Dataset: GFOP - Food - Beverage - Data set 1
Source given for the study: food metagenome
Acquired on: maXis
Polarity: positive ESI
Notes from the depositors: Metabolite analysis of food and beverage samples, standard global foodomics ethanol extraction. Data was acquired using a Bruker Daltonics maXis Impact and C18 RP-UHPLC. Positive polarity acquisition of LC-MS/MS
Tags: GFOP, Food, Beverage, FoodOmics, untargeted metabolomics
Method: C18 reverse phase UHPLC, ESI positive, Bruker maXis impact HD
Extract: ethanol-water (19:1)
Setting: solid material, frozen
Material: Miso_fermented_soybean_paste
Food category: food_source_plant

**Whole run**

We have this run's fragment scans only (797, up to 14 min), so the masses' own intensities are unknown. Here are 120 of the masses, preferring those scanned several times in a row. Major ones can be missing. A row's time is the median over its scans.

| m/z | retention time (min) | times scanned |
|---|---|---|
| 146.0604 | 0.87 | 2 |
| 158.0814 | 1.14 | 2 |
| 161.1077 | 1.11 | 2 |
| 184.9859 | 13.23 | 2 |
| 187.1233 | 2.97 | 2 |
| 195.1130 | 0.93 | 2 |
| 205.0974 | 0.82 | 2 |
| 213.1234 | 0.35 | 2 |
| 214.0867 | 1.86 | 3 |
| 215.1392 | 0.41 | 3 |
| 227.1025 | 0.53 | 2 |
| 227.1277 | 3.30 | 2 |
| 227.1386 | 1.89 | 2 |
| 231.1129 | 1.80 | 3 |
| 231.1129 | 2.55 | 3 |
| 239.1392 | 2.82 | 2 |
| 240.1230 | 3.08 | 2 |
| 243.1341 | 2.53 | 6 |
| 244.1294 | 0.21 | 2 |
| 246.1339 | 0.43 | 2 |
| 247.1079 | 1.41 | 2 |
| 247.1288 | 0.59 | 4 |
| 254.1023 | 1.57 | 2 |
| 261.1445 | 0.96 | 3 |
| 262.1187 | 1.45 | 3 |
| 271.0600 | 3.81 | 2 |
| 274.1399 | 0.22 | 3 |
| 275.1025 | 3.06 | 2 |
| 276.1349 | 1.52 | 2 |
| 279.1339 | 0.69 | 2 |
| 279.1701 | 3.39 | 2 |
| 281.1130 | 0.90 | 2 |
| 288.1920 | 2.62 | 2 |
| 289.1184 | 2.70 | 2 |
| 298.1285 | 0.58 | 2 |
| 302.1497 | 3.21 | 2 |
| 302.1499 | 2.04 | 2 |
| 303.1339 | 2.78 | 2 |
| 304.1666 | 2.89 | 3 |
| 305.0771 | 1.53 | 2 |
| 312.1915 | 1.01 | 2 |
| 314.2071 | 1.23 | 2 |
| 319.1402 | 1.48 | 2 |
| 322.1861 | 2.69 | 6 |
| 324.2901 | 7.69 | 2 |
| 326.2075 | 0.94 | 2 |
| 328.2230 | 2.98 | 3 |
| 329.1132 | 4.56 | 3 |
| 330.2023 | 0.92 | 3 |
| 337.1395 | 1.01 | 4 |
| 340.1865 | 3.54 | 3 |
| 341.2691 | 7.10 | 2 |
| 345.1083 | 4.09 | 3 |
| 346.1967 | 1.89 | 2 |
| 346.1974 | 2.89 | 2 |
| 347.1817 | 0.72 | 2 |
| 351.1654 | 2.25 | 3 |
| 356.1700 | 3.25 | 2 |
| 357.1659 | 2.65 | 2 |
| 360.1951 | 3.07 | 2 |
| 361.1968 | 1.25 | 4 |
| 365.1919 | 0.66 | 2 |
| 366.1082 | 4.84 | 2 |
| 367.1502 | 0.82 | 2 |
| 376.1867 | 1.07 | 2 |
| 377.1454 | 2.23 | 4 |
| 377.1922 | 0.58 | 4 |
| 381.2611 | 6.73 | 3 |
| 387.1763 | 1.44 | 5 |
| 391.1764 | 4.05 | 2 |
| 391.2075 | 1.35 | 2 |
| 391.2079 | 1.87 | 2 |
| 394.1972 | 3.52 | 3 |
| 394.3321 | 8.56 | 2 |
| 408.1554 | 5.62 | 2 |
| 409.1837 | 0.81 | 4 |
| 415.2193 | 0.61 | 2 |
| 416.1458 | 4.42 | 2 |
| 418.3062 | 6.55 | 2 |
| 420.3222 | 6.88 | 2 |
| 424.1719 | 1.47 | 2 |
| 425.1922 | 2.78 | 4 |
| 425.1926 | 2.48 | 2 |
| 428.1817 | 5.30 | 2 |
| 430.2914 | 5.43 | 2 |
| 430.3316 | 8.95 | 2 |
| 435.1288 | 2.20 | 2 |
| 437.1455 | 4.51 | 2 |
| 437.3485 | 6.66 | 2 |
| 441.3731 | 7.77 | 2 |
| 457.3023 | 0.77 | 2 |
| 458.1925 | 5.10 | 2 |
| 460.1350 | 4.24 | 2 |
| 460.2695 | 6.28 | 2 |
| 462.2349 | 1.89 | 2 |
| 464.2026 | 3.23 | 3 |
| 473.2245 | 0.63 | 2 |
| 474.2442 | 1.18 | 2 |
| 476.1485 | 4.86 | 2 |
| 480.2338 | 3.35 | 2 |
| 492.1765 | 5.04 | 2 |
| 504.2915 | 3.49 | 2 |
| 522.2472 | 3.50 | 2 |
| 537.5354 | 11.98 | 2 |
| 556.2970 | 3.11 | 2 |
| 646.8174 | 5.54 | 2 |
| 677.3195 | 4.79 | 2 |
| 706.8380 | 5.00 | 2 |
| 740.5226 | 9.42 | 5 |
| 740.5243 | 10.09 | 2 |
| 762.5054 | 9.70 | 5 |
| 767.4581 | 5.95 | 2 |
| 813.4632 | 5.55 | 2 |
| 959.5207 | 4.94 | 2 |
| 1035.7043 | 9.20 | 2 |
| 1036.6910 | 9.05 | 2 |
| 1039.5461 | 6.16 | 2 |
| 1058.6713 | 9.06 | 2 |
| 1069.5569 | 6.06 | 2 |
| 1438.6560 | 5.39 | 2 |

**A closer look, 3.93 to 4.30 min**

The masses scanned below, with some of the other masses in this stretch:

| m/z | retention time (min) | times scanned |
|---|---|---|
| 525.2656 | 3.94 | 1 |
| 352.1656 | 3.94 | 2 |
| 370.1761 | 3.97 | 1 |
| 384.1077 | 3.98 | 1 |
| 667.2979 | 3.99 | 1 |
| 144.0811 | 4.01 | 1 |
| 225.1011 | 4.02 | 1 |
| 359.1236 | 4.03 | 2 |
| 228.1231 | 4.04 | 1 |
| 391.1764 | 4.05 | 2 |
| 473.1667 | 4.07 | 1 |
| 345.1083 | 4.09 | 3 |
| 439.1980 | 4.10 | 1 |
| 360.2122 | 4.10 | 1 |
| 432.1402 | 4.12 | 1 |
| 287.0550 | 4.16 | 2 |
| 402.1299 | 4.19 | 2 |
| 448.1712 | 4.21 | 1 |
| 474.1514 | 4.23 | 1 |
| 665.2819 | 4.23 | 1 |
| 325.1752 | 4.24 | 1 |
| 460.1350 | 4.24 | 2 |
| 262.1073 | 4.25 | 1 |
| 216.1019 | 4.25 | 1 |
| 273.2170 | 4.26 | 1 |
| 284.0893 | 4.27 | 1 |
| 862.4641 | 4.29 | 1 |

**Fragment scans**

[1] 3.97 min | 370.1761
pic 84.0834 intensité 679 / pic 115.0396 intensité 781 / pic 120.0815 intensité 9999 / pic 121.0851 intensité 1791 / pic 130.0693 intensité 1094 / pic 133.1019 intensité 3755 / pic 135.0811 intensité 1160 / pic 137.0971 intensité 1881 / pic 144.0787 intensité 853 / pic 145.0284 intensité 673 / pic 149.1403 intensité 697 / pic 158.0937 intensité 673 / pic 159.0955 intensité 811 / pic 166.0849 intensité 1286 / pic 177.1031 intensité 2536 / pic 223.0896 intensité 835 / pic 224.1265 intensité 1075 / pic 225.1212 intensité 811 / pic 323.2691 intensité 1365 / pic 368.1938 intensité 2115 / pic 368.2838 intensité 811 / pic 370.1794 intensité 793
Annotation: The ion is C20H24N3O4+.
Assigned peaks: 115.0396 = C5H7O3+; 120.0815 = C8H10N+; 133.1019 = C10H13+; 135.0811 = C9H11O+; 137.0971 = C9H13O+; 145.0284 = C9H5O2+; 158.0937 = C6H12N3O2+; 177.1031 = C10H13N2O+ (loss of C10H11NO3); 370.1794 = C20H24N3O4+ precursor

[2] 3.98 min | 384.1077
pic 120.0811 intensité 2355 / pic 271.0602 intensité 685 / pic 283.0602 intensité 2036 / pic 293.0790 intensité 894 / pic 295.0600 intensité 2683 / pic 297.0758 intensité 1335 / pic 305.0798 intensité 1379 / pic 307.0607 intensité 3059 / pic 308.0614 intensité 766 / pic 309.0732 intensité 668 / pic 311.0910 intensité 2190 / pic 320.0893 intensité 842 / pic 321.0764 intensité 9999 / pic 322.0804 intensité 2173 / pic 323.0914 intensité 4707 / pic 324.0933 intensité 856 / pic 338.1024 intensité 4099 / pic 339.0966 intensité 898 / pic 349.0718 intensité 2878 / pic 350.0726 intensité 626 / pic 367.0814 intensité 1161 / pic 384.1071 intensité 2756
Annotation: Likely formula C20H17NO7 ([M+H]+, ion C20H18NO7+).
Chance of each structure for C20H17NO7 [M+H]+: O=C(O)C1CCC(c2c(O)cc3oc(-c4ccc(O)cc4)cc(=O)c3c2O)N1 (in silico) 0.19; not listed 0.81
Assigned peaks: 120.0811 = C8H10N+; 271.0602 = C15H11O5+ (loss of C5H7NO2); 283.0602 = C16H11O5+ (loss of C4H7NO2); 295.0600 = C17H11O5+ (loss of C3H7NO2); 297.0758 = C17H13O5+ (loss of C3H5NO2); 307.0607 = C18H11O5+ (loss of C2H7NO2); 321.0764 = C19H13O5+ (loss of CH5NO2); 323.0914 = C19H15O5+ (loss of CH3NO2); 338.1024 = C19H16NO5+ (loss of CH2O2); 349.0718 = C20H13O6+ (loss of H2O + NH3); 367.0814 = C20H15O7+ (loss of NH3); 384.1071 = C20H18NO7+ precursor

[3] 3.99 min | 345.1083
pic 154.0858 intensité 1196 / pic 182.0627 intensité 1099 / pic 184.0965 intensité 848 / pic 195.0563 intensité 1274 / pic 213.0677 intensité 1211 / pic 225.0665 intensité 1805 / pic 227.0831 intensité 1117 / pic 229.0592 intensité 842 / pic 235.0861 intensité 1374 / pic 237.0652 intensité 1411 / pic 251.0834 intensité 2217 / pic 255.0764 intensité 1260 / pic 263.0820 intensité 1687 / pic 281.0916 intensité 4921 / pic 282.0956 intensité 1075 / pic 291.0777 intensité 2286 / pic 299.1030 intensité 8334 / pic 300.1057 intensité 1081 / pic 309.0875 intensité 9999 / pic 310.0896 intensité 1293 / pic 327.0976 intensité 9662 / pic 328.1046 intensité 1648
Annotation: Likely formula C17H16N2O6 ([M+H]+, ion C17H17N2O6+).
Assigned peaks: 154.0858 = C8H12NO2+ (loss of C9H5NO4); 195.0563 = C12H7N2O+ (loss of C5H10O5); 225.0665 = C13H9N2O2+ (loss of C4H8O4); 227.0831 = C13H11N2O2+ (loss of C4H6O4); 255.0764 = C14H11N2O3+ (loss of C3H6O3); 263.0820 = C16H11N2O2+; 291.0777 = C17H11N2O3+ (loss of 3 H2O); 299.1030 = C16H15N2O4+ (loss of CH2O2); 309.0875 = C17H13N2O4+ (loss of 2 H2O); 327.0976 = C17H15N2O5+ (loss of H2O)

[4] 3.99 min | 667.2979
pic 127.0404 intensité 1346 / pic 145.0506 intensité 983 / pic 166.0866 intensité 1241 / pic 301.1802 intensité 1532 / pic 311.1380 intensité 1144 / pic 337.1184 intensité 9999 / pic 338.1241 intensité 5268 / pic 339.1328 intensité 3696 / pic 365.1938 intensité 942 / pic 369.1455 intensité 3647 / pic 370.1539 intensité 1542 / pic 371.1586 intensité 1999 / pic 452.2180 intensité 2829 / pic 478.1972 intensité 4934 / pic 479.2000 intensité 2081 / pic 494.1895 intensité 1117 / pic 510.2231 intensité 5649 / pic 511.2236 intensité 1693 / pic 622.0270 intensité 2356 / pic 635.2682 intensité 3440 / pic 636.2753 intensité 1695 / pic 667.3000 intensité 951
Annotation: Likely formula C34H42N4O10 ([M+H]+, ion C34H43N4O10+). Class: Tetrapyrroles and derivatives.
Chance of each structure for C34H42N4O10 [M+H]+: COC(=O)C1C(=O)c2c([nH]c(CC3NC(=O)C(C)=C3CCO)c2C)C1c1[nH]c(CC2NC(=O)C(C(O)CO)=C2C)c(C)c1CCC(=O)O (in silico) 0.16; not listed 0.84
Assigned peaks: 127.0404 = C6H7O3+; 166.0866 = C9H12NO2+; 301.1802 = C19H25O3+; 311.1380 = C15H21NO6+•; 337.1184 = C19H17N2O4+; 338.1241 = C16H20NO7+; 339.1328 = C16H21NO7+•; 365.1938 = C15H29N2O8+; 369.1455 = C20H21N2O5+; 370.1539 = C20H22N2O5+•; 452.2180 = C25H30N3O5+; 478.1972 = C26H28N3O6+ (loss of C8H15NO4); 494.1895 = C23H30N2O10+•

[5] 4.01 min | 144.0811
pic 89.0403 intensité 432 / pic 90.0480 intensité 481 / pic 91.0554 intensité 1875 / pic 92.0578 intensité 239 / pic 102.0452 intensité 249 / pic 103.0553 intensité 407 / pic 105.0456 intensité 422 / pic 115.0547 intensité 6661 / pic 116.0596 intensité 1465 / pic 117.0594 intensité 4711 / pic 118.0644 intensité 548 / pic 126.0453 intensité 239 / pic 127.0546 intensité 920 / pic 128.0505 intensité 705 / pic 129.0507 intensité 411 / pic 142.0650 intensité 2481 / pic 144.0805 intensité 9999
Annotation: The ion is C10H10N+. Possibly formed in the source.
Assigned peaks: 91.0554 = C7H7+ (loss of C3H3N); 103.0553 = C8H7+ (loss of C2H3N); 115.0547 = C9H7+ (loss of CH3N); 127.0546 = C10H7+ (loss of NH3); 128.0505 = C9H6N+ (loss of CH4); 144.0805 = C10H10N+ precursor

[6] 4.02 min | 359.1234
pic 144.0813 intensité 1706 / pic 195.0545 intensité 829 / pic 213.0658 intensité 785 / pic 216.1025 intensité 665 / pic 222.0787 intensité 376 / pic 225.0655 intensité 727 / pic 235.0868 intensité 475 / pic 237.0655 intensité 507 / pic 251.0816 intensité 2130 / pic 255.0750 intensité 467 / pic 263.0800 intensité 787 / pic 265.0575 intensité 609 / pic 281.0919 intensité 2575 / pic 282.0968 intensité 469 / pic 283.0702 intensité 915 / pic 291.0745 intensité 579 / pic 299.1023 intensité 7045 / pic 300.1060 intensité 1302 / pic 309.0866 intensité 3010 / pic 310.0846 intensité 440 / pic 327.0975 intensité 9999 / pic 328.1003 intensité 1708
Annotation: Likely formula C18H18N2O6 ([M+H]+, ion C18H19N2O6+).
Assigned peaks: 144.0813 = C10H10N+; 213.0658 = C12H9N2O2+ (loss of C6H10O4); 216.1025 = C13H14NO2+ (loss of C5H5NO4); 235.0868 = C15H11N2O+ (loss of C3H8O5); 251.0816 = C15H11N2O2+ (loss of C3H8O4); 281.0919 = C16H13N2O3+ (loss of C2H6O3); 327.0975 = C17H15N2O5+ (loss of CH4O)

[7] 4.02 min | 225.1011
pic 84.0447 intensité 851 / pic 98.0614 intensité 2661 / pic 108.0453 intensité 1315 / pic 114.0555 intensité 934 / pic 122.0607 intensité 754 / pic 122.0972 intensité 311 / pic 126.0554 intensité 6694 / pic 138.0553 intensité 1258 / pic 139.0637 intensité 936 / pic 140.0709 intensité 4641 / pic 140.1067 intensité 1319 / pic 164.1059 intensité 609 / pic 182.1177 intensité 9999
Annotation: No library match. No confident formula. By mass alone: 122.0607 C7H8NO+, 108.0453 C6H6NO+, 84.0447 C4H6NO+.

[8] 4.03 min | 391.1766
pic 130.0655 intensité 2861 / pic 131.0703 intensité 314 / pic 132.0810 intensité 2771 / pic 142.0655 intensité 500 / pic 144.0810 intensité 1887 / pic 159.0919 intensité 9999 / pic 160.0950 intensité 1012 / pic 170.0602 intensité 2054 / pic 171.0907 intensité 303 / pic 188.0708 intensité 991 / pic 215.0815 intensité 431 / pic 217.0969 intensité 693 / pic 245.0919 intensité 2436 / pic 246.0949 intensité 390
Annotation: H-trp-trp-oh, C22H22N4O3, [M+H]+, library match (level 2). SMILES NC(Cc1c[nH]c2ccccc12)C(=O)NC(Cc1c[nH]c2ccccc12)C(=O)O.
Assigned peaks: 130.0655 = C9H8N+ indolylmethyl (quinolinium); 132.0810 = C9H10N+; 142.0655 = C10H8N+; 144.0810 = C10H10N+; 159.0919 = C10H11N2+ tryptophan immonium; 170.0602 = C11H8NO+; 188.0708 = C11H10NO2+; 215.0815 = C12H11N2O2+ (loss of C10H12N2O); 217.0969 = C12H13N2O2+ (loss of C10H10N2O); 245.0919 = C13H13N2O3+ (loss of C9H10N2)

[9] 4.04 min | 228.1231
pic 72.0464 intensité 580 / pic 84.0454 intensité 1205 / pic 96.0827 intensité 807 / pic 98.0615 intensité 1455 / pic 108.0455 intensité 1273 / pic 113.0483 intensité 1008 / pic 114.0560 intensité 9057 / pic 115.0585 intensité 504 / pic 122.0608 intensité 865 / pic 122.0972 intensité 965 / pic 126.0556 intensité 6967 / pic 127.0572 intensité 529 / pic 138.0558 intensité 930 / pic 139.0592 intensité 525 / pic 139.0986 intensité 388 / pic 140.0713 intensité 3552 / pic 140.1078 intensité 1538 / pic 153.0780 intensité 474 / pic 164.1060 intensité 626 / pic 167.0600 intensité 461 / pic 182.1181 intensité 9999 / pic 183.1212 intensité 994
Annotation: Likely formula C11H17NO4 ([M+H]+, ion C11H18NO4+).
Assigned peaks: 84.0454 = C4H6NO+ (loss of C7H12O3); 108.0455 = C6H6NO+ (loss of C5H12O3); 114.0560 = C5H8NO2+ (loss of C6H10O2); 122.0608 = C7H8NO+ (loss of C4H10O3); 122.0972 = C8H12N+ (loss of C3H6O4); 126.0556 = C6H8NO2+ (loss of C5H10O2); 138.0558 = C7H8NO2+ (loss of C4H10O2); 140.0713 = C7H10NO2+ (loss of C4H8O2); 140.1078 = C8H14NO+ (loss of C3H4O3); 182.1181 = C10H16NO2+ (loss of CH2O2)

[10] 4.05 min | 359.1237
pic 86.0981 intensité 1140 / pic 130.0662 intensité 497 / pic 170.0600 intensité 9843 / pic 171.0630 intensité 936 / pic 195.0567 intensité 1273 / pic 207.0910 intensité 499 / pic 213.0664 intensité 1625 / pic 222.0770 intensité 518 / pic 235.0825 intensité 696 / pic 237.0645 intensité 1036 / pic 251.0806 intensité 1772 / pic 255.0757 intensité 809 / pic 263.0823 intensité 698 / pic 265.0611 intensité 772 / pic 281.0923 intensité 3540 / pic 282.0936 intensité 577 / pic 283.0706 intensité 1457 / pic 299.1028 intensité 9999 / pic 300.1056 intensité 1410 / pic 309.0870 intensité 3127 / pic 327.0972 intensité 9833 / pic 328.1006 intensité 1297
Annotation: Likely formula C18H18N2O6 ([M+H]+, ion C18H19N2O6+).
Assigned peaks: 130.0662 = C9H8N+; 170.0600 = C11H8NO+ (loss of C7H11NO5); 195.0567 = C12H7N2O+ (loss of C6H12O5); 213.0664 = C12H9N2O2+ (loss of C6H10O4); 222.0770 = C11H12NO4+ (loss of C7H7NO2); 237.0645 = C11H11NO5+•; 251.0806 = C12H13NO5+•; 263.0823 = C16H11N2O2+; 265.0611 = C15H9N2O3+; 281.0923 = C16H13N2O3+ (loss of C2H6O3); 299.1028 = C16H15N2O4+ (loss of C2H4O2); 309.0870 = C17H13N2O4+

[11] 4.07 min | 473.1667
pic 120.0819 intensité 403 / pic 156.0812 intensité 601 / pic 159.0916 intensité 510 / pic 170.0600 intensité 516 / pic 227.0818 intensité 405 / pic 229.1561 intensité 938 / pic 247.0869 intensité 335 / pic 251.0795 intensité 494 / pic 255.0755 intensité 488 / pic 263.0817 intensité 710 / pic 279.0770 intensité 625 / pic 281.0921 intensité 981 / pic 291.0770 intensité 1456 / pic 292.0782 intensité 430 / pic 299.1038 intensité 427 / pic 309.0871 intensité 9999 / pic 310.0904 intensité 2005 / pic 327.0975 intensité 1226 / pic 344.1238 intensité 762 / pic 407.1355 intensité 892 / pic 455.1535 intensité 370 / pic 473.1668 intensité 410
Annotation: Likely formula C22H24N4O8 ([M+H]+, ion C22H25N4O8+).
Assigned peaks: 120.0819 = C8H10N+; 156.0812 = C11H10N+; 159.0916 = C10H11N2+; 170.0600 = C11H8NO+; 227.0818 = C13H11N2O2+; 263.0817 = C16H11N2O2+; 279.0770 = C16H11N2O3+ (loss of C6H14N2O5); 281.0921 = C16H13N2O3+ (loss of C6H12N2O5); 291.0770 = C17H11N2O3+ (loss of C5H14N2O5); 299.1038 = C16H15N2O4+ (loss of C6H10N2O4); 309.0871 = C17H13N2O4+ (loss of C5H12N2O4); 327.0975 = C17H15N2O5+ (loss of C5H10N2O3); 407.1355 = C21H19N4O5+; 473.1668 = C22H25N4O8+ precursor

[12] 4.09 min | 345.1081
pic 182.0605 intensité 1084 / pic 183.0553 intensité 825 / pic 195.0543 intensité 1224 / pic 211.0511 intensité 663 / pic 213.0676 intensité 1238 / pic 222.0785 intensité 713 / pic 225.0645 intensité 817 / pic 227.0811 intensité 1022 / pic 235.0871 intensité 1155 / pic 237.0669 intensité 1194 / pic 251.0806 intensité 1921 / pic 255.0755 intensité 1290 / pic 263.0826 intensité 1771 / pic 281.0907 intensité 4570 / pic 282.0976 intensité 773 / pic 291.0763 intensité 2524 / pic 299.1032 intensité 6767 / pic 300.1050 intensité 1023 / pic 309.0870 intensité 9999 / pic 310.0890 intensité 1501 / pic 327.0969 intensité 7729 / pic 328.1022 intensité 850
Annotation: Likely formula C17H16N2O6 ([M+H]+, ion C17H17N2O6+).
Assigned peaks: 182.0605 = C12H8NO+ (loss of C5H9NO5); 183.0553 = C11H7N2O+ (loss of C6H10O5); 211.0511 = C12H7N2O2+ (loss of C5H10O4); 235.0871 = C15H11N2O+ (loss of C2H6O5); 237.0669 = C14H9N2O2+ (loss of C3H8O4); 251.0806 = C12H13NO5+•; 255.0755 = C11H13NO6+•; 263.0826 = C16H11N2O2+; 281.0907 = C13H15NO6+•; 291.0763 = C17H11N2O3+ (loss of 3 H2O); 299.1032 = C16H15N2O4+ (loss of CH2O2); 309.0870 = C17H13N2O4+ (loss of 2 H2O)

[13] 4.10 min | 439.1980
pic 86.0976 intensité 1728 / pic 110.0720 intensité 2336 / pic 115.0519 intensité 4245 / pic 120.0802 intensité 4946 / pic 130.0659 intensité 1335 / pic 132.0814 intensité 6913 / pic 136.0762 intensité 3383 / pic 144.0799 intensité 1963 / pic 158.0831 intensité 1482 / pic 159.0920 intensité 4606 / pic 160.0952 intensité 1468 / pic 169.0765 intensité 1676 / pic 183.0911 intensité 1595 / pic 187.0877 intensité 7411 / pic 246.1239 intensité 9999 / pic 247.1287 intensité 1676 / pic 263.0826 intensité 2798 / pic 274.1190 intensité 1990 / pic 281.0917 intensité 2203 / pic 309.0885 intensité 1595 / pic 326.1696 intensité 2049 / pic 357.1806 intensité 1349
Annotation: [M+H]+ of C23H26N4O5; a weak lead is NC(CO)C(=O)NC(Cc1c[nH]c2ccccc12)C(=O)NC(Cc1ccccc1)C(=O)O or something close to it.
Chance of each structure for C23H26N4O5 [M+H]+: NC(CO)C(=O)NC(Cc1c[nH]c2ccccc12)C(=O)NC(Cc1ccccc1)C(=O)O 0.40; NC(Cc1c[nH]c2ccccc12)C(=O)NC(CO)C(=O)NC(Cc1ccccc1)C(=O)O 0.06; NC(Cc1ccccc1)C(=O)NC(Cc1c[nH]c2ccccc12)C(=O)NC(CO)C(=O)O 0.03; not listed 0.51
Assigned peaks: 86.0976 = C5H12N+; 110.0720 = C5H8N3+; 120.0802 = C8H10N+; 130.0659 = C9H8N+; 132.0814 = C9H10N+; 136.0762 = C8H10NO+; 159.0920 = C10H11N2+; 169.0765 = C11H9N2+; 187.0877 = C11H11N2O+; 246.1239 = C13H16N3O2+ (loss of C10H11NO3); 263.0826 = C16H11N2O2+ (loss of C7H16N2O3); 274.1190 = C14H16N3O3+ (loss of C9H11NO2); 309.0885 = C17H13N2O4+ (loss of C6H14N2O)

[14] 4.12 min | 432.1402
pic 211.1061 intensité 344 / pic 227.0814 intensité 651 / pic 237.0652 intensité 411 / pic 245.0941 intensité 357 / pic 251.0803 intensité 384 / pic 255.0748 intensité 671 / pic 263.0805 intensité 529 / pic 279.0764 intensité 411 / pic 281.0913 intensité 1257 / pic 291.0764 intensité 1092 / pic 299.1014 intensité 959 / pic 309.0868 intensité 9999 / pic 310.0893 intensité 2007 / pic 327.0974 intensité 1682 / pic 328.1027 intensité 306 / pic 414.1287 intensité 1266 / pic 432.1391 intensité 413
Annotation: Likely formula C20H21N3O8 ([M+H]+, ion C20H22N3O8+).
Assigned peaks: 227.0814 = C13H11N2O2+; 279.0764 = C16H11N2O3+ (loss of C4H11NO5); 281.0913 = C13H15NO6+•; 291.0764 = C17H11N2O3+; 309.0868 = C17H13N2O4+ (loss of C3H9NO4); 327.0974 = C17H15N2O5+ (loss of C3H7NO3); 432.1391 = C20H22N3O8+ precursor

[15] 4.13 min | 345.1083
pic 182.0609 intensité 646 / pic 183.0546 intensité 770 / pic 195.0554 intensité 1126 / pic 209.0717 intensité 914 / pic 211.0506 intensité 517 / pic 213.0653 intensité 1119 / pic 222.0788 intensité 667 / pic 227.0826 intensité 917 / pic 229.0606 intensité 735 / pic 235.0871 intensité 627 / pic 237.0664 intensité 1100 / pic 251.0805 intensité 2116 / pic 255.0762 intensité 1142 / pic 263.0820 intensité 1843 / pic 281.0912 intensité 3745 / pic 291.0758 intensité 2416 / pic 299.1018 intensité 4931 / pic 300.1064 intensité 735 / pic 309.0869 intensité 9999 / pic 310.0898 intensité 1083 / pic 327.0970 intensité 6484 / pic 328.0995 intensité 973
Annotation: Likely formula C17H16N2O6 ([M+H]+, ion C17H17N2O6+).
Assigned peaks: 182.0609 = C12H8NO+ (loss of C5H9NO5); 195.0554 = C12H7N2O+ (loss of C5H10O5); 209.0717 = C13H9N2O+ (loss of C4H8O5); 211.0506 = C12H7N2O2+ (loss of C5H10O4); 227.0826 = C13H11N2O2+ (loss of C4H6O4); 229.0606 = C12H9N2O3+ (loss of C5H8O3); 235.0871 = C15H11N2O+ (loss of C2H6O5); 237.0664 = C14H9N2O2+ (loss of C3H8O4); 251.0805 = C12H13NO5+•; 255.0762 = C14H11N2O3+ (loss of C3H6O3); 263.0820 = C16H11N2O2+; 281.0912 = C13H15NO6+•; 291.0758 = C14H13NO6+•; 309.0869 = C17H13N2O4+ (loss of 2 H2O)

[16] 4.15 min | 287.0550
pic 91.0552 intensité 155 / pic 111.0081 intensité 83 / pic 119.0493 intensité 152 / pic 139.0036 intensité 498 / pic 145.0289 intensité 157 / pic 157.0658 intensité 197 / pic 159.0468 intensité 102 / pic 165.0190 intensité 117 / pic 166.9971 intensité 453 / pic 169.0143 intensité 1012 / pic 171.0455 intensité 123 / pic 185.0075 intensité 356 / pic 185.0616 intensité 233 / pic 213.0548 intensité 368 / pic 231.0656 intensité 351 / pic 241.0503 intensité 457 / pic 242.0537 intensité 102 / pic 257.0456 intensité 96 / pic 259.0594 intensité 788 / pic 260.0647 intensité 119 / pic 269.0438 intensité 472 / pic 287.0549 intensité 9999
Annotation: The ion is C15H11O6+.
Assigned peaks: 91.0552 = C7H7+ (loss of C8H4O6); 111.0081 = C5H3O3+ (loss of C10H8O3); 119.0493 = C8H7O+ (loss of C7H4O5); 145.0289 = C9H5O2+ (loss of C6H6O4); 157.0658 = C11H9O+ (loss of C4H2O5); 165.0190 = C8H5O4+ (loss of C7H6O2); 169.0143 = C7H5O5+ (loss of C8H6O); 171.0455 = C11H7O2+ (loss of C4H4O4); 213.0548 = C13H9O3+ (loss of C2H2O3); 231.0656 = C13H11O4+ (loss of C2O2); 241.0503 = C14H9O4+ (loss of CH2O2); 257.0456 = C14H9O5+ (loss of CH2O); 287.0549 = C15H11O6+ precursor

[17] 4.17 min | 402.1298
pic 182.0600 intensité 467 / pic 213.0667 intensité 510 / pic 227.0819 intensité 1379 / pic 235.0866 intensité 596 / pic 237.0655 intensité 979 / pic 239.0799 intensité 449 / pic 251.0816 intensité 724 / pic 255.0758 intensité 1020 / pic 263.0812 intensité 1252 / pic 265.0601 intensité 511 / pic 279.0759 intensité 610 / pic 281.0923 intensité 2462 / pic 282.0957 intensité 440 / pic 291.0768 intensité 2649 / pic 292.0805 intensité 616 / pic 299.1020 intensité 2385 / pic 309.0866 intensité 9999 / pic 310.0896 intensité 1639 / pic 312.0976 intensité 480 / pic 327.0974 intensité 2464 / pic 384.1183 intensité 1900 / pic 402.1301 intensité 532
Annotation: Likely formula C19H19N3O7 ([M+H]+, ion C19H20N3O7+).

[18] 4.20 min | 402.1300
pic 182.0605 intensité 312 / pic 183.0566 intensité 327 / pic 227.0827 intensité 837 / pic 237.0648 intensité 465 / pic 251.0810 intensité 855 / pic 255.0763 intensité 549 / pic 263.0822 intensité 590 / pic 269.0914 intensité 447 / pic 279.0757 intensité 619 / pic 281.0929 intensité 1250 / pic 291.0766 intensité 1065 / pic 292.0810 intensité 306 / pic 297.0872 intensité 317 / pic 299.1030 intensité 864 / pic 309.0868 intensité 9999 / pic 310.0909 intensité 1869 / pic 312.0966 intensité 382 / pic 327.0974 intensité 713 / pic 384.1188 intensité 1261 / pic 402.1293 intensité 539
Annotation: Likely formula C19H19N3O7 ([M+H]+, ion C19H20N3O7+).
Assigned peaks: 227.0827 = C13H11N2O2+ (loss of C6H9NO5); 255.0763 = C14H11N2O3+ (loss of C5H9NO4); 263.0822 = C16H11N2O2+ (loss of C3H9NO5); 281.0929 = C16H13N2O3+ (loss of C3H7NO4); 291.0766 = C17H11N2O3+; 299.1030 = C16H15N2O4+ (loss of C3H5NO3); 309.0868 = C17H13N2O4+ (loss of C2H7NO3); 327.0974 = C17H15N2O5+ (loss of C2H5NO2); 384.1188 = C19H18N3O6+ (loss of H2O); 402.1293 = C19H20N3O7+ precursor

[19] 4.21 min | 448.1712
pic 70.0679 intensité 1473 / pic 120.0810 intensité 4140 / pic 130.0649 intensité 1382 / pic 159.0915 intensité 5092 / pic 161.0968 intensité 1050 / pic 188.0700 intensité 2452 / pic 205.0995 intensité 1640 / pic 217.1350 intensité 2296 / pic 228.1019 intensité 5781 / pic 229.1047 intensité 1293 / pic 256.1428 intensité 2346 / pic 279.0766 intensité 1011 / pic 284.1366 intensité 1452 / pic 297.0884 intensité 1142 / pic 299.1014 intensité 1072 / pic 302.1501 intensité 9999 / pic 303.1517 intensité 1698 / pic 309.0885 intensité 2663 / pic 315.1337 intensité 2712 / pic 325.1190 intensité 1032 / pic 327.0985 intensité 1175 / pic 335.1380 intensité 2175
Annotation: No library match. No confident formula. By mass alone: 130.0649 C9H8N+, 120.0810 C8H10N+.

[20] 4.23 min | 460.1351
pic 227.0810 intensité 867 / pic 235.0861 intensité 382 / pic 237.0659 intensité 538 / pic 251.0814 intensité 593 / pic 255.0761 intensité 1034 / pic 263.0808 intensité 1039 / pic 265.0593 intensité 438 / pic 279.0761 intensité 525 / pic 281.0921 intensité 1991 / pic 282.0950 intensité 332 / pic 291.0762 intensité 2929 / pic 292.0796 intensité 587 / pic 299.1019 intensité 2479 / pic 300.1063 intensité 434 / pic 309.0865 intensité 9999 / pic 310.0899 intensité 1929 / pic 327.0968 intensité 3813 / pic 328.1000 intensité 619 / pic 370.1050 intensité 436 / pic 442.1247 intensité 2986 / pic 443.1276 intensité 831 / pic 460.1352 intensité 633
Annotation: Likely formula C21H21N3O9 ([M+H]+, ion C21H22N3O9+).
Assigned peaks: 237.0659 = C14H9N2O2+; 251.0814 = C15H11N2O2+; 281.0921 = C16H13N2O3+ (loss of C5H9NO6); 291.0762 = C17H11N2O3+ (loss of C4H11NO6); 299.1019 = C13H17NO7+•; 309.0865 = C14H15NO7+•; 327.0968 = C14H17NO8+•; 370.1050 = C18H16N3O6+ (loss of C3H6O3); 442.1247 = C21H20N3O8+ (loss of H2O); 460.1352 = C21H22N3O9+ precursor

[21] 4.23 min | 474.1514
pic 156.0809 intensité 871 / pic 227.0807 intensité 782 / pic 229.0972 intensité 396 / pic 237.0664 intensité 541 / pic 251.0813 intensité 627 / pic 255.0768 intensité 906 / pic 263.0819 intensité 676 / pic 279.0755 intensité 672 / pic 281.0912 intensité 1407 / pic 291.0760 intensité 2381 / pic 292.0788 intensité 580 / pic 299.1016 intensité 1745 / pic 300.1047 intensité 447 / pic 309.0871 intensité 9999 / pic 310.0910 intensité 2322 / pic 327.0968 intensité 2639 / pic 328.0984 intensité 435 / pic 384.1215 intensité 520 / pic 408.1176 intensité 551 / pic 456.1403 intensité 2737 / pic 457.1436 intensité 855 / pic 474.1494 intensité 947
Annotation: The ion is C22H24N3O9+.
Assigned peaks: 156.0809 = C11H10N+; 237.0664 = C14H9N2O2+; 255.0768 = C14H11N2O3+; 263.0819 = C16H11N2O2+; 281.0912 = C13H15NO6+•; 299.1016 = C13H17NO7+•; 309.0871 = C17H13N2O4+ (loss of C5H11NO5); 327.0968 = C14H17NO8+•; 456.1403 = C22H22N3O8+ (loss of H2O); 474.1494 = C22H24N3O9+ precursor

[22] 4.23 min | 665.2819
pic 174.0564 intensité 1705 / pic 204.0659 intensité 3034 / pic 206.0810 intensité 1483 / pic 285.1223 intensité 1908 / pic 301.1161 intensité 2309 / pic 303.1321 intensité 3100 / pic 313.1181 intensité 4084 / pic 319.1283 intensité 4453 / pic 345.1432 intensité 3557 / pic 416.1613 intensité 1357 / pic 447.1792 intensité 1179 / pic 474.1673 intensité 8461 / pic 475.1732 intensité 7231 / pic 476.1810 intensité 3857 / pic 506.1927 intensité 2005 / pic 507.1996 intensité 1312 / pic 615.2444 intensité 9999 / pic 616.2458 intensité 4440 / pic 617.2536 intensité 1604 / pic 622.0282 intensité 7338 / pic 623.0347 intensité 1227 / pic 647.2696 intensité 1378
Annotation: Likely formula C34H40N4O10 ([M+H]+, ion C34H41N4O10+). Class: Tetrapyrroles and derivatives.
Assigned peaks: 174.0564 = C10H8NO2+; 204.0659 = C11H10NO3+; 206.0810 = C11H12NO3+; 285.1223 = C13H19NO6+•; 301.1161 = C11H17N4O6+; 303.1321 = C13H21NO7+•; 313.1181 = C17H17N2O4+; 319.1283 = C13H21NO8+•; 345.1432 = C15H23NO8+•; 416.1613 = C24H22N3O4+; 447.1792 = C22H27N2O8+; 474.1673 = C26H24N3O6+ (loss of C8H17NO4); 475.1732 = C23H27N2O9+ (loss of C11H14N2O); 476.1810 = C23H28N2O9+•; 506.1927 = C27H28N3O7+ (loss of C7H13NO3); 507.1996 = C24H31N2O10+ (loss of C10H10N2)

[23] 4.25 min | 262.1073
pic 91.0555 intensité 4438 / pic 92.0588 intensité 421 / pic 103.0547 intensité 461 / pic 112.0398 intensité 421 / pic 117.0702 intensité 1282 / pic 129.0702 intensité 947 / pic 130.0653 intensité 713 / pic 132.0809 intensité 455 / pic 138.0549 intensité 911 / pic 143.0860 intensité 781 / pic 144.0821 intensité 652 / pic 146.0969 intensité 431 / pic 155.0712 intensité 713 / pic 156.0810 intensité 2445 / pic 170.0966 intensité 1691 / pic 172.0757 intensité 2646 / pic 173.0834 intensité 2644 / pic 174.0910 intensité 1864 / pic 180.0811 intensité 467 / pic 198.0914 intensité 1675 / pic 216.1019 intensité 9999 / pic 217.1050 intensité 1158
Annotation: Likely formula C14H15NO4 ([M+H]+, ion C14H16NO4+).
Assigned peaks: 103.0547 = C8H7+ (loss of C6H9NO4); 112.0398 = C5H6NO2+ (loss of C9H10O2); 117.0702 = C9H9+ (loss of C5H7NO4); 129.0702 = C10H9+ (loss of C4H7NO4); 130.0653 = C9H8N+ (loss of C5H8O4); 132.0809 = C9H10N+ (loss of C5H6O4); 138.0549 = C7H8NO2+ (loss of C7H8O2); 143.0860 = C11H11+ (loss of C3H5NO4); 144.0821 = C10H10N+ (loss of C4H6O4); 146.0969 = C10H12N+ (loss of C4H4O4); 155.0712 = C8H11O3+ (loss of C6H5NO); 156.0810 = C11H10N+ (loss of C3H6O4); 170.0966 = C12H12N+ (loss of C2H4O4); 172.0757 = C11H10NO+ (loss of C3H6O3); 173.0834 = C11H11NO+•; 174.0910 = C11H12NO+ (loss of C3H4O3); 180.0811 = C13H10N+; 198.0914 = C13H12NO+ (loss of CH2O2 + H2O); 216.1019 = C13H14NO2+ (loss of CH2O2)

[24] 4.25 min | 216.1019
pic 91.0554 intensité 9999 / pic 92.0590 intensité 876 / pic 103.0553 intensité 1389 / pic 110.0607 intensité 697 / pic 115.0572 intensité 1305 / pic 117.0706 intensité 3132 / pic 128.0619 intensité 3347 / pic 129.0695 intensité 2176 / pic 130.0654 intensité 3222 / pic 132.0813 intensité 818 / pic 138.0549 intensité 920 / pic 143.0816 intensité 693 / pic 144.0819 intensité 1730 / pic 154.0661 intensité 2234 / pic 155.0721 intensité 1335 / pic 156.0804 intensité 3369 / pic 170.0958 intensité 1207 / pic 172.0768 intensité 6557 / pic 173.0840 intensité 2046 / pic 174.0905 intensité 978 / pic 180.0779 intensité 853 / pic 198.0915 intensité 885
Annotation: The ion is C13H14NO2+.
Assigned peaks: 91.0554 = C7H7+ (loss of C6H7NO2); 103.0553 = C8H7+ (loss of C5H7NO2); 110.0607 = C6H8NO+ (loss of C7H6O); 117.0706 = C9H9+ (loss of C4H5NO2); 128.0619 = C10H8+•; 129.0695 = C10H9+ (loss of C3H5NO2); 130.0654 = C9H8N+ (loss of C4H6O2); 132.0813 = C9H10N+ (loss of C4H4O2); 138.0549 = C7H8NO2+ (loss of C6H6); 144.0819 = C10H10N+ (loss of C3H4O2); 154.0661 = C11H8N+ (loss of C2H6O2); 156.0804 = C11H10N+ (loss of C2H4O2); 172.0768 = C11H10NO+ (loss of C2H4O); 173.0840 = C11H11NO+•; 198.0915 = C13H12NO+ (loss of H2O)

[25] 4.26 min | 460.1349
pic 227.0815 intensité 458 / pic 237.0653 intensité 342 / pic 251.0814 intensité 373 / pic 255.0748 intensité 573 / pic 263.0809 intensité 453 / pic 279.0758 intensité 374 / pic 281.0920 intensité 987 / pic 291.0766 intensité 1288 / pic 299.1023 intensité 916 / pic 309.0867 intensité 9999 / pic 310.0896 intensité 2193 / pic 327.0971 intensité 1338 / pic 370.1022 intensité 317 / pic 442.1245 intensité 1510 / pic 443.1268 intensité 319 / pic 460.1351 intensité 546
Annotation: Likely formula C21H21N3O9 ([M+H]+, ion C21H22N3O9+).

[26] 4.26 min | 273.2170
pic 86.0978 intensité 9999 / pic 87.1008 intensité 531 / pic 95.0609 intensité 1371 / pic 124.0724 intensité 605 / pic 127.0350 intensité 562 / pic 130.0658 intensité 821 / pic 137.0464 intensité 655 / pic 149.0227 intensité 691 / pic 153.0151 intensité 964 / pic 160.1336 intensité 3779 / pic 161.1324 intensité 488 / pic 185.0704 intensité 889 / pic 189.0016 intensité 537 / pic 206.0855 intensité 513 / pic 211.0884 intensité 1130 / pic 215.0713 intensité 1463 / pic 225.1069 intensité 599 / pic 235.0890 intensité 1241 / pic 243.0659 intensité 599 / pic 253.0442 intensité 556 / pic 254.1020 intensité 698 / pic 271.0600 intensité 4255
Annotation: The ion is C14H29N2O3+. This scan alone may not settle the call.

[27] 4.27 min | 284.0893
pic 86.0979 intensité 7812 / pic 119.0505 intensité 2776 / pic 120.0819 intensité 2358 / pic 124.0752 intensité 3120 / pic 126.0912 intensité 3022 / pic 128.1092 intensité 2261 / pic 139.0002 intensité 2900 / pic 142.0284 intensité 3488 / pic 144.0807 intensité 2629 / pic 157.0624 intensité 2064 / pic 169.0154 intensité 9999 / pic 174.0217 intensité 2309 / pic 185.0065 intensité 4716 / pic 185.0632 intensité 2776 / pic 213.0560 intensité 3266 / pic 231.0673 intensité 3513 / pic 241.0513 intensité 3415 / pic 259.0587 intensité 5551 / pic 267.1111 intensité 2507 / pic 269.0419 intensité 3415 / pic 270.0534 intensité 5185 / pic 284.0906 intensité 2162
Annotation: Elutes with scan 23, and the two masses fit one molecule, C14H15NO4, as [M+H]+ there and [M+Na]+ here. That would make the ion C14H15NNaO4+.

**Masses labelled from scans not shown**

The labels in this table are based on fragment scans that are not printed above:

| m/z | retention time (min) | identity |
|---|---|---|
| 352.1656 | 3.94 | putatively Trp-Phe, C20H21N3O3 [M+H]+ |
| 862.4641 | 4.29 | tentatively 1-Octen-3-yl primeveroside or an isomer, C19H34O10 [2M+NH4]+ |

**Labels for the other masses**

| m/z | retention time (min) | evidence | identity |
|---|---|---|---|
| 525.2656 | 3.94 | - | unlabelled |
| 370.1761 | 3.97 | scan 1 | C20H24N3O4+ |
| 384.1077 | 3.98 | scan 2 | probably C20H17NO7 [M+H]+ |
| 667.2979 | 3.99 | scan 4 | probably C34H42N4O10 [M+H]+ |
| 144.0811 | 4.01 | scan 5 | probably C10H10N+ |
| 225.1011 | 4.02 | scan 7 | unlabelled |
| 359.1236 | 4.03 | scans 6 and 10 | probably C18H18N2O6 [M+H]+ |
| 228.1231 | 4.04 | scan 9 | probably C11H17NO4 [M+H]+ |
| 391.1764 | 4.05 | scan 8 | putatively H-trp-trp-oh, C22H22N4O3 [M+H]+ |
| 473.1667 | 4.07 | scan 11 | probably C22H24N4O8 [M+H]+ |
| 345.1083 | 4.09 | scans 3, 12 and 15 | probably C17H16N2O6 [M+H]+ |
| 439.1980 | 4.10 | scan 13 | tentatively NC(CO)C(=O)NC(Cc1c[nH]c2ccccc12)C(=O)NC(Cc1ccccc1)C(=O)O or an isomer, C23H26N4O5 [M+H]+ |
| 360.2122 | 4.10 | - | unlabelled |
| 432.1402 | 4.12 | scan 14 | probably C20H21N3O8 [M+H]+ |
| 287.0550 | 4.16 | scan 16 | C15H11O6+ |
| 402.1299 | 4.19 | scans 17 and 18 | probably C19H19N3O7 [M+H]+ |
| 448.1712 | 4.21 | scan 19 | unlabelled |
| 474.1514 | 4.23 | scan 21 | C22H24N3O9+ |
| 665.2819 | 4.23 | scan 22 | probably C34H40N4O10 [M+H]+ |
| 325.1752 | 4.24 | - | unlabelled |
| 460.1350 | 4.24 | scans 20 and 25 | probably C21H21N3O9 [M+H]+ |
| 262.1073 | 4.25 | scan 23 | probably C14H15NO4 [M+H]+ |
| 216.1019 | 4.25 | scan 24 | C13H14NO2+ |
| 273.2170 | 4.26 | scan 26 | probably C14H29N2O3+ |
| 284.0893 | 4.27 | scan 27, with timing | probably [M+Na]+ of the molecule that gives 262.1073 (C14H15NO4) |

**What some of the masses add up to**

- At 4.25 min, 2 masses probably come from one molecule, C14H15NO4: 262.1073 [M+H]+ and 284.0893 [M+Na]+.